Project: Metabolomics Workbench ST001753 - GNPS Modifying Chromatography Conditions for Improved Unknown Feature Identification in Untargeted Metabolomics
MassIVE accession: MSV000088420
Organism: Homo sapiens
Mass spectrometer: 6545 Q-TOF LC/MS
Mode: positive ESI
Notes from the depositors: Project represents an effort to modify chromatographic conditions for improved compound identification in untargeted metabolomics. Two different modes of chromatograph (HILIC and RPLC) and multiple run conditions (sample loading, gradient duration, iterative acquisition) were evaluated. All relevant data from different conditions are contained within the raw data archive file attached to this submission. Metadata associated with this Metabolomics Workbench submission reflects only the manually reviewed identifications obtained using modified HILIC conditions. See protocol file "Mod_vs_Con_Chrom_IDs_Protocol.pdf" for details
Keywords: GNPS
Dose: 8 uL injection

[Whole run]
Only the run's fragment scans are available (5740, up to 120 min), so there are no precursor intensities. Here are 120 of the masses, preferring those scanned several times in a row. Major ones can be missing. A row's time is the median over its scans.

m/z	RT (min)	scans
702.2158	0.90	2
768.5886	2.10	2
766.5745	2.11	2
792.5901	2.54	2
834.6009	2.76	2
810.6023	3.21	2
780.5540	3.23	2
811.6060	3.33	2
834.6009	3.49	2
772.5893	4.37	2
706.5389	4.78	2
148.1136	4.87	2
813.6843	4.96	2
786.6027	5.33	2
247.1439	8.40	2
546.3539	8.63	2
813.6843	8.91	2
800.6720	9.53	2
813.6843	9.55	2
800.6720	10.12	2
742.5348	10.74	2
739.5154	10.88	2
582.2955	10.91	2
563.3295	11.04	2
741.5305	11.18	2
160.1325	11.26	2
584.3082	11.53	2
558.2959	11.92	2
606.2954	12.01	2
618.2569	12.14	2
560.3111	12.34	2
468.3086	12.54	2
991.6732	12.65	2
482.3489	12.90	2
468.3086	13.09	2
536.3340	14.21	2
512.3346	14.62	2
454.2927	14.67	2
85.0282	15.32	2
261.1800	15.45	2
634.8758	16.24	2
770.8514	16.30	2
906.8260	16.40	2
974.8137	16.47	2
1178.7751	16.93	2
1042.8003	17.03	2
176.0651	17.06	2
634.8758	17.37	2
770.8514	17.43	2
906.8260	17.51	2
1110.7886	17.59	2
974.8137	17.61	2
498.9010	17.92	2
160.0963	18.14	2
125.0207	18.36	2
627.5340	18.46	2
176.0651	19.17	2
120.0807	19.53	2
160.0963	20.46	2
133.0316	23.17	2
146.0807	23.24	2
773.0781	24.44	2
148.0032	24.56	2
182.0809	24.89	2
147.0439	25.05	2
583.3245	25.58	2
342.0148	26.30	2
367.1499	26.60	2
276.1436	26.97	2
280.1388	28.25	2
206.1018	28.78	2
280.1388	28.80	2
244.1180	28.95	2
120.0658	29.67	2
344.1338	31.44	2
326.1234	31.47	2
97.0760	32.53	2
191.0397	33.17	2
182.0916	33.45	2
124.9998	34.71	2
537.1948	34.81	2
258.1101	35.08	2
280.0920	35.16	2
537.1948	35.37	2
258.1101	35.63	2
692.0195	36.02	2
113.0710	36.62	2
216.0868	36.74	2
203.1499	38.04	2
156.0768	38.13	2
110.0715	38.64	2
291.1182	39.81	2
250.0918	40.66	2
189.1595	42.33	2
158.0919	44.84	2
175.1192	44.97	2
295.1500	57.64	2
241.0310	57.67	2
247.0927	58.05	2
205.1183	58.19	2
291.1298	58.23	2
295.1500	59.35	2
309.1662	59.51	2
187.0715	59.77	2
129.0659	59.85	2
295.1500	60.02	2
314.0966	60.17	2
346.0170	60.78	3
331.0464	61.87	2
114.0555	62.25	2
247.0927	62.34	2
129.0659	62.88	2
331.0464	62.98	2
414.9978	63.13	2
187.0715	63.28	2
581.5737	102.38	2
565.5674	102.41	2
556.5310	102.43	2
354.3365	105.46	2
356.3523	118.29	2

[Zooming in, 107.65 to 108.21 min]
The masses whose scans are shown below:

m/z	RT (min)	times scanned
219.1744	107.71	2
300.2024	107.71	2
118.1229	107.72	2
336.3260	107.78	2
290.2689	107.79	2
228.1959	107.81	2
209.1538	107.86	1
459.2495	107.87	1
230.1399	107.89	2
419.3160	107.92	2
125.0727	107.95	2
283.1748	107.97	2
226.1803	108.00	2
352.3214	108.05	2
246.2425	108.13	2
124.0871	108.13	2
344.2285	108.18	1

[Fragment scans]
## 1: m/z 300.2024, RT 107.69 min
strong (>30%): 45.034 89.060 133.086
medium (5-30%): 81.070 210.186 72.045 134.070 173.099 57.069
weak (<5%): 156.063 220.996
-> Likely Hexaethylene glycol, OCCOCCOCCOCCOCCOCCO (C12H26O7, [M+NH4]+). Confidence 0.88.
Possible structures for C12H26O7 [M+NH4]+ (probability): Hexaethylene glycol, OCCOCCOCCOCCOCCOCCO 0.88 | none of these 0.12
Fragment ions: 45.034 C2H5O+ | 57.069 C4H9+ | 81.070 C6H9+ | 89.060 C4H9O2+ from *CCOCCO | 133.086 C6H13O3+ from *CCOCCOCCO

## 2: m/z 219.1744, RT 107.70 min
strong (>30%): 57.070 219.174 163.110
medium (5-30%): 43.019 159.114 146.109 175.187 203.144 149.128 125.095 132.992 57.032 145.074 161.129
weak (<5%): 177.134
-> The ion is C15H23O+. This scan alone may not settle the call. Confidence 0.98.
Possible structures for C15H22O [M+H]+ (probability): C=C1C=C(C(C)(C)C)C(=O)C(C(C)(C)C)=C1 0.16 | 3,5-Di-tert-butylbenzaldehyde, CC(C)(C)c1cc(C=O)cc(C(C)(C)C)c1 0.04 | none of these 0.80
Fragment ions: 57.070 C4H9+ (C11H14O lost) | 125.095 C8H13O+ (C7H10 lost) | 146.109 C11H14+• | 219.174 C15H23O+ (precursor)

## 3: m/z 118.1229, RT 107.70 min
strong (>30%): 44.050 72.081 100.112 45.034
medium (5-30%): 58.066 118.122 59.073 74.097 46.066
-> Level 2: N,N-Diethylethanolamine | C6H15NO | [M+H]+ | CCN(CC)CCO. Class: Organonitrogen compounds.
Fragment ions: 44.050 C2H6N+ (C4H10O lost) | 45.034 C2H5O+ (C4H11N lost) | 46.066 C2H8N+ (C4H8O lost) | 58.066 C3H8N+ (C3H8O lost) | 72.081 C4H10N+ (C2H6O lost) | 74.097 C4H12N+ (C2H4O lost) | 100.112 C6H14N+ (H2O lost) | 118.122 C6H16NO+ (precursor)

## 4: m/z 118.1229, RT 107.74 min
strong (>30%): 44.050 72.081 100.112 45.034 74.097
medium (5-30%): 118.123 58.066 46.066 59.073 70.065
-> Putatively N,N-Diethylethanolamine (C6H15NO, [M+H]+): CCN(CC)CCO. Class: Organic nitrogen compounds > Organonitrogen compounds.
Fragment ions: 44.050 C2H6N+ (C4H10O lost) | 45.034 C2H5O+ (C4H11N lost) | 46.066 C2H8N+ (C4H8O lost) | 58.066 C3H8N+ (C3H8O lost) | 70.065 C4H8N+ | 72.081 C4H10N+ (C2H6O lost) | 74.097 C4H12N+ (C2H4O lost) | 100.112 C6H14N+ (H2O lost) | 118.123 C6H16NO+ (precursor)

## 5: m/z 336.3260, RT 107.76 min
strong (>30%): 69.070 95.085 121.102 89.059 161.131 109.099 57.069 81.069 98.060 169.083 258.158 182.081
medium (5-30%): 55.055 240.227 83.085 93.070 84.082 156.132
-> Tentatively the lipid FA 22:2 amide (C22H41NO, [M+H]+).

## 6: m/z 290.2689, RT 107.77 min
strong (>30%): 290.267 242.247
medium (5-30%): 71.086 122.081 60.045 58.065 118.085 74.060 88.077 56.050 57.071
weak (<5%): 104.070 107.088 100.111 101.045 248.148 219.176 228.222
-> Tentative composition C16H36NO3+. Confidence 0.86.
Possible structures (probability): hydroxyhexadecanoate, CCCCCCCCCCCCCCC(O)C(=O)O as [M+NH4]+ 0.10 | N,N-bis(2-hydroxyethyl)dodecan-1-amine oxide, CCCCCCCCCCCC[N+]([O-])(CCO)CCO as [M+H]+ 0.06 | none of these 0.84
Fragment ions: 56.050 C3H6N+ | 58.065 C3H8N+ | 60.045 C2H6NO+ | 71.086 C5H11+ | 74.060 C3H8NO+ | 104.070 C4H10NO2+ (C12H26O lost) | 122.081 C4H12NO3+ (C12H24 lost) | 242.247 C15H32NO+ (CH4O2 lost) | 290.267 C16H36NO3+ (precursor)

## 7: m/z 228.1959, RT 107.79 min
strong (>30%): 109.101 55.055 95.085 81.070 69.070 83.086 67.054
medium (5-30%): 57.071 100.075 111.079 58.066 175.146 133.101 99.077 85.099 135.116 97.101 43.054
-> The ion is C13H26NO2+. Confidence 1.00.
Fragment ions: 43.054 C3H7+ (C10H19NO2 lost) | 55.055 C4H7+ (C9H19NO2 lost) | 57.071 C4H9+ (C9H17NO2 lost) | 67.054 C5H7+ (C8H19NO2 lost) | 69.070 C5H9+ (C8H17NO2 lost) | 81.070 C6H9+ (C7H17NO2 lost) | 83.086 C6H11+ (C7H15NO2 lost) | 95.085 C7H11+ (C6H15NO2 lost) | 97.101 C7H13+ (C6H13NO2 lost) | 100.075 C5H10NO+ (C8H16O lost) | 109.101 C8H13+ (C5H13NO2 lost) | 133.101 C10H13+ | 135.116 C10H15+

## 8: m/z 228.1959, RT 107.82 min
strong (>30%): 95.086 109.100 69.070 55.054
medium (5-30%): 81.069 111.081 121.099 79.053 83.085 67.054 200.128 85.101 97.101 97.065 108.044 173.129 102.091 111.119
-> The ion is C13H26NO2+. Confidence 1.00.
Fragment ions: 55.054 C4H7+ (C9H19NO2 lost) | 67.054 C5H7+ (C8H19NO2 lost) | 69.070 C5H9+ (C8H17NO2 lost) | 81.069 C6H9+ (C7H17NO2 lost) | 83.085 C6H11+ (C7H15NO2 lost) | 85.101 C6H13+ (C7H13NO2 lost) | 95.086 C7H11+ (C6H15NO2 lost) | 97.065 C6H9O+ (C7H17NO lost) | 97.101 C7H13+ (C6H13NO2 lost) | 102.091 C5H12NO+ (C8H14O lost) | 109.100 C8H13+ (C5H13NO2 lost) | 111.081 C7H11O+ (C6H15NO lost)

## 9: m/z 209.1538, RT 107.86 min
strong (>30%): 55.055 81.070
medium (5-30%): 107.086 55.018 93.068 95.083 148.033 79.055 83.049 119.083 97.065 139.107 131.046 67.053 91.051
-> The ion is C13H21O2+. Confidence 1.00.
Fragment ions: 55.018 C3H3O+ (C10H18O lost) | 55.055 C4H7+ (C9H14O2 lost) | 67.053 C5H7+ (C8H14O2 lost) | 81.070 C6H9+ (C7H12O2 lost) | 83.049 C5H7O+ (C8H14O lost) | 97.065 C6H9O+ (C7H12O lost) | 107.086 C8H11+ (C5H10O2 lost)

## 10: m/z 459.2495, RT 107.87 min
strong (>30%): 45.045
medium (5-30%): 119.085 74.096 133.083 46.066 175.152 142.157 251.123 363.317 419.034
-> Fragments with one fitting formula: 119.085 C9H11+, 74.096 C4H12N+. Tentative formulas, best first: C25H35N2O6+ 0.17. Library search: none.

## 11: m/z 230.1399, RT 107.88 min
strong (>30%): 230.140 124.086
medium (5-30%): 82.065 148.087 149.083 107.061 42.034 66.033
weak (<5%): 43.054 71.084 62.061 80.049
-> The ion is C12H16N5+. Confidence 0.94. Likely class: Diazines.
Fragment ions: 42.034 C2H4N+ (C10H12N4 lost) | 43.054 C3H7+ (C9H9N5 lost) | 66.033 C4H4N+ (C8H12N4 lost) | 71.084 C5H11+ (C7H5N5 lost) | 80.049 C5H6N+ (C7H10N4 lost) | 82.065 C5H8N+ (C7H8N4 lost) | 107.061 C6H7N2+ (C6H9N3 lost) | 124.086 C6H10N3+ (C6H6N2 lost) | 148.087 C8H10N3+ (C4H6N2 lost) | 149.083 C7H9N4+ (C5H7N lost) | 230.140 C12H16N5+ (precursor)

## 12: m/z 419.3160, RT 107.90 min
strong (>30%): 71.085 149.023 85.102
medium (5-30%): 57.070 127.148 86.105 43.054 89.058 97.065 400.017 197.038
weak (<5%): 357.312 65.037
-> Neutral formula C26H42O4 ([M+H]+); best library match Bis(3,5,5-trimethylhexyl) phthalate, SMILES CC(CCOC(=O)c1ccccc1C(=O)OCCC(C)CC(C)(C)C)CC(C)(C)C. A positional isomer or stereoisomer could give the same spectrum.
Fragment ions: 43.054 C3H7+ | 57.070 C4H9+ | 71.085 C5H11+ | 127.148 C9H19+ | 149.023 C8H5O3+

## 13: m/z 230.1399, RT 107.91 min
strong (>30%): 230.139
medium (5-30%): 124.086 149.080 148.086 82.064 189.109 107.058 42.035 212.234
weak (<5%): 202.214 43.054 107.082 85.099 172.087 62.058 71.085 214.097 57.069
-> The ion is C12H16N5+. This scan alone may not settle the call.

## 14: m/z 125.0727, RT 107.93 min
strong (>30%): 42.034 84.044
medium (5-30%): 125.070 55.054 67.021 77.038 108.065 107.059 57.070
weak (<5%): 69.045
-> The ion is C6H9N2O+. Confidence 0.91.
Fragment ions: 42.034 C2H4N+ (C4H5NO lost) | 55.054 C4H7+ (C2H2N2O lost) | 57.070 C4H9+ (C2N2O lost) | 69.045 C3H5N2+ (C3H4O lost) | 84.044 C4H6NO+ (C2H3N lost) | 125.070 C6H9N2O+ (precursor)

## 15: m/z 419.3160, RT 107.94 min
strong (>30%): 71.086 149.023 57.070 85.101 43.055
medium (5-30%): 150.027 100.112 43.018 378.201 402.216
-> [M+H]+, C26H42O4, CC(CCOC(=O)c1ccccc1C(=O)OCCC(C)CC(C)(C)C)CC(C)(C)C, Bis(3,5,5-trimethylhexyl) phthalate [level 2] A positional isomer or stereoisomer could give the same spectrum.
Fragment ions: 43.055 C3H7+ | 57.070 C4H9+ | 71.086 C5H11+ | 85.101 C6H13+ | 149.023 C8H5O3+

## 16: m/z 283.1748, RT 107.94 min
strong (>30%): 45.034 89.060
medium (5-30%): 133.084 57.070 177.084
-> [M+H]+ of C12H26O7: Hexaethylene glycol, OCCOCCOCCOCCOCCOCCO, or an isomer much like it. Confidence 0.94. Likely class: Organooxygen compounds.
Possible structures for C12H26O7 [M+H]+ (probability): Hexaethylene glycol, OCCOCCOCCOCCOCCOCCO 0.47 | none of these 0.53
Fragment ions: 45.034 C2H5O+ | 57.070 C4H9+ | 89.060 C4H9O2+ (C8H18O5 lost)

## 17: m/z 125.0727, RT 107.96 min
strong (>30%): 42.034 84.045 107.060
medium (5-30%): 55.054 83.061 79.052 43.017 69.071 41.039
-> The ion is C6H9N2O+. Confidence 0.91.
Fragment ions: 41.039 C3H5+ (C3H4N2O lost) | 42.034 C2H4N+ (C4H5NO lost) | 43.017 C2H3O+ (C4H6N2 lost) | 55.054 C4H7+ (C2H2N2O lost) | 84.045 C4H6NO+ (C2H3N lost) | 107.060 C6H7N2+ (H2O lost)

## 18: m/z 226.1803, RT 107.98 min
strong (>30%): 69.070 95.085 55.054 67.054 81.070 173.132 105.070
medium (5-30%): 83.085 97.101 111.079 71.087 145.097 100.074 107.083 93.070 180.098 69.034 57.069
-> The ion is C13H24NO2+. Confidence 0.99.
Fragment ions: 55.054 C4H7+ (C9H17NO2 lost) | 57.069 C4H9+ (C9H15NO2 lost) | 67.054 C5H7+ (C8H17NO2 lost) | 69.070 C5H9+ (C8H15NO2 lost) | 81.070 C6H9+ (C7H15NO2 lost) | 83.085 C6H11+ (C7H13NO2 lost) | 93.070 C7H9+ (C6H15NO2 lost) | 95.085 C7H11+ (C6H13NO2 lost) | 97.101 C7H13+ (C6H11NO2 lost) | 105.070 C8H9+ | 111.079 C7H11O+ (C6H13NO lost) | 173.132 C13H17+ (2 H2O + NH3 lost)

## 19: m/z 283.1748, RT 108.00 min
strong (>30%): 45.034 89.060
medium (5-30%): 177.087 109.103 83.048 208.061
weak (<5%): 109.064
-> [M+H]+ of C12H26O7: Hexaethylene glycol, OCCOCCOCCOCCOCCOCCO, or an isomer much like it. Confidence 0.93. Likely class: Organooxygen compounds.
Possible structures for C12H26O7 [M+H]+ (probability): Hexaethylene glycol, OCCOCCOCCOCCOCCOCCO 0.47 | none of these 0.53
Fragment ions: 45.034 C2H5O+ | 89.060 C4H9O2+ (C8H18O5 lost) | 109.064 C7H9O+

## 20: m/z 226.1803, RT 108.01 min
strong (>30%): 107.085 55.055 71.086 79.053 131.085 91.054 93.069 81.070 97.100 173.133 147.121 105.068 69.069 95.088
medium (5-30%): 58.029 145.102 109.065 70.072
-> The ion is C13H24NO2+. Confidence 0.96.
Fragment ions: 55.055 C4H7+ (C9H17NO2 lost) | 71.086 C5H11+ (C8H13NO2 lost) | 79.053 C6H7+ (C7H17NO2 lost) | 81.070 C6H9+ (C7H15NO2 lost) | 91.054 C7H7+ | 93.069 C7H9+ (C6H15NO2 lost) | 97.100 C7H13+ (C6H11NO2 lost) | 107.085 C8H11+ (C5H13NO2 lost) | 109.065 C7H9O+ (C6H15NO lost) | 131.085 C10H11+ | 145.102 C11H13+

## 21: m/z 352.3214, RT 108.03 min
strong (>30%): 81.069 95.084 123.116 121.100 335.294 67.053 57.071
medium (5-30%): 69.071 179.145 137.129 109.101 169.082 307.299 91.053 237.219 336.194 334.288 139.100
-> The ion is C22H42NO2+. Confidence 0.93.
Fragment ions: 67.053 C5H7+ | 81.069 C6H9+ | 95.084 C7H11+ | 109.101 C8H13+ | 121.100 C9H13+ | 123.116 C9H15+ | 307.299 C21H39O+ (CH3NO lost) | 334.288 C22H38O2+• | 335.294 C22H39O2+ (NH3 lost)

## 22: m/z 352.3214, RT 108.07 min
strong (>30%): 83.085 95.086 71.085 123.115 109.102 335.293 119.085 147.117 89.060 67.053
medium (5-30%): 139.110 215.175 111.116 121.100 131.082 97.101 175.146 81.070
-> The ion is C22H42NO2+. Confidence 0.99.
Fragment ions: 71.085 C5H11+ | 81.070 C6H9+ | 83.085 C6H11+ | 95.086 C7H11+ | 97.101 C7H13+ | 109.102 C8H13+ | 119.085 C9H11+ | 147.117 C11H15+ | 335.293 C22H39O2+ (NH3 lost)

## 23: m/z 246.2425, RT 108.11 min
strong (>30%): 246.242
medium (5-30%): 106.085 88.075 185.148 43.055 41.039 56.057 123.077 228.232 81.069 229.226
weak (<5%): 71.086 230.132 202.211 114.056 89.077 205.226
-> The ion is C14H32NO2+.

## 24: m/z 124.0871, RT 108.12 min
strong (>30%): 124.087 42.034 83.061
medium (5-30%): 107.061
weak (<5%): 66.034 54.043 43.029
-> The ion is C6H10N3+. Confidence 1.00.
Fragment ions: 42.034 C2H4N+ (C4H6N2 lost) | 66.034 C4H4N+ (C2H6N2 lost) | 83.061 C4H7N2+ (C2H3N lost) | 124.087 C6H10N3+ (precursor)

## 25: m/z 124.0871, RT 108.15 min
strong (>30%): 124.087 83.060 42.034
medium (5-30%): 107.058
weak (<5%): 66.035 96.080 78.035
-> The ion is C6H10N3+. Confidence 1.00.
Fragment ions: 42.034 C2H4N+ (C4H6N2 lost) | 66.035 C4H4N+ (C2H6N2 lost) | 83.060 C4H7N2+ (C2H3N lost) | 124.087 C6H10N3+ (precursor)

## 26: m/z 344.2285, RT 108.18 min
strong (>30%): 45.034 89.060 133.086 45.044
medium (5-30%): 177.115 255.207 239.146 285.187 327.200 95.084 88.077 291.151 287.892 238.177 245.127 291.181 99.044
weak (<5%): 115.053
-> The ion is C14H34NO8+. Confidence 0.97. Likely class: Organooxygen compounds. This scan alone may not settle the call.
Fragment ions: 45.034 C2H5O+ | 89.060 C4H9O2+ | 99.044 C5H7O2+ | 133.086 C6H13O3+ | 177.115 C11H15NO+• | 291.181 C14H27O6+ (2 H2O + NH3 lost) | 327.200 C14H31O8+ (NH3 lost)

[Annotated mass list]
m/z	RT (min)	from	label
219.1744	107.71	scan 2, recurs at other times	probably C15H23O+ (perhaps background, or a peak's tail)
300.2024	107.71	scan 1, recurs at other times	likely Hexaethylene glycol, C12H26O7 [M+NH4]+, usually a lab contaminant (perhaps background, or a peak's tail)
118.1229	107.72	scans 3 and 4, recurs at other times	putatively N,N-Diethylethanolamine, C6H15NO [M+H]+, usually a lab contaminant (perhaps background, or a peak's tail)
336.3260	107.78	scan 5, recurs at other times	tentatively FA 22:2 amide, C22H41NO [M+H]+, usually a lab contaminant (perhaps background, or a peak's tail)
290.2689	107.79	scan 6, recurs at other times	tentatively C16H36NO3+ (perhaps background, or a peak's tail)
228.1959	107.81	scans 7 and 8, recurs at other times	C13H26NO2+ (perhaps background, or a peak's tail)
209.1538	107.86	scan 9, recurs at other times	C13H21O2+ (perhaps background, or a peak's tail)
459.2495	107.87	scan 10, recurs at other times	no label (perhaps background, or a peak's tail)
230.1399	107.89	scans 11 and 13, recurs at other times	C12H16N5+ (perhaps background, or a peak's tail)
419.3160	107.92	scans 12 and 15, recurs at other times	putatively Bis(3,5,5-trimethylhexyl) phthalate or an isomer, C26H42O4 [M+H]+, usually a lab contaminant (perhaps background, or a peak's tail)
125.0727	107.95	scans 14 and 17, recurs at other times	C6H9N2O+ (perhaps background, or a peak's tail)
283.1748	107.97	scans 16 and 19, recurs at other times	Hexaethylene glycol or an isomer, C12H26O7 [M+H]+, usually a lab contaminant (perhaps background, or a peak's tail)
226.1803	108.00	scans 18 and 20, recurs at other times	C13H24NO2+ (perhaps background, or a peak's tail)
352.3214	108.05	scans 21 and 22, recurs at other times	C22H42NO2+ (perhaps background, or a peak's tail)
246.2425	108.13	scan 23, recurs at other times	probably C14H32NO2+ (perhaps background, or a peak's tail)
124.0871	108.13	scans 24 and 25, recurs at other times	C6H10N3+ (perhaps background, or a peak's tail)
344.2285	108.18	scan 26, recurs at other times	probably C14H34NO8+ (perhaps background, or a peak's tail)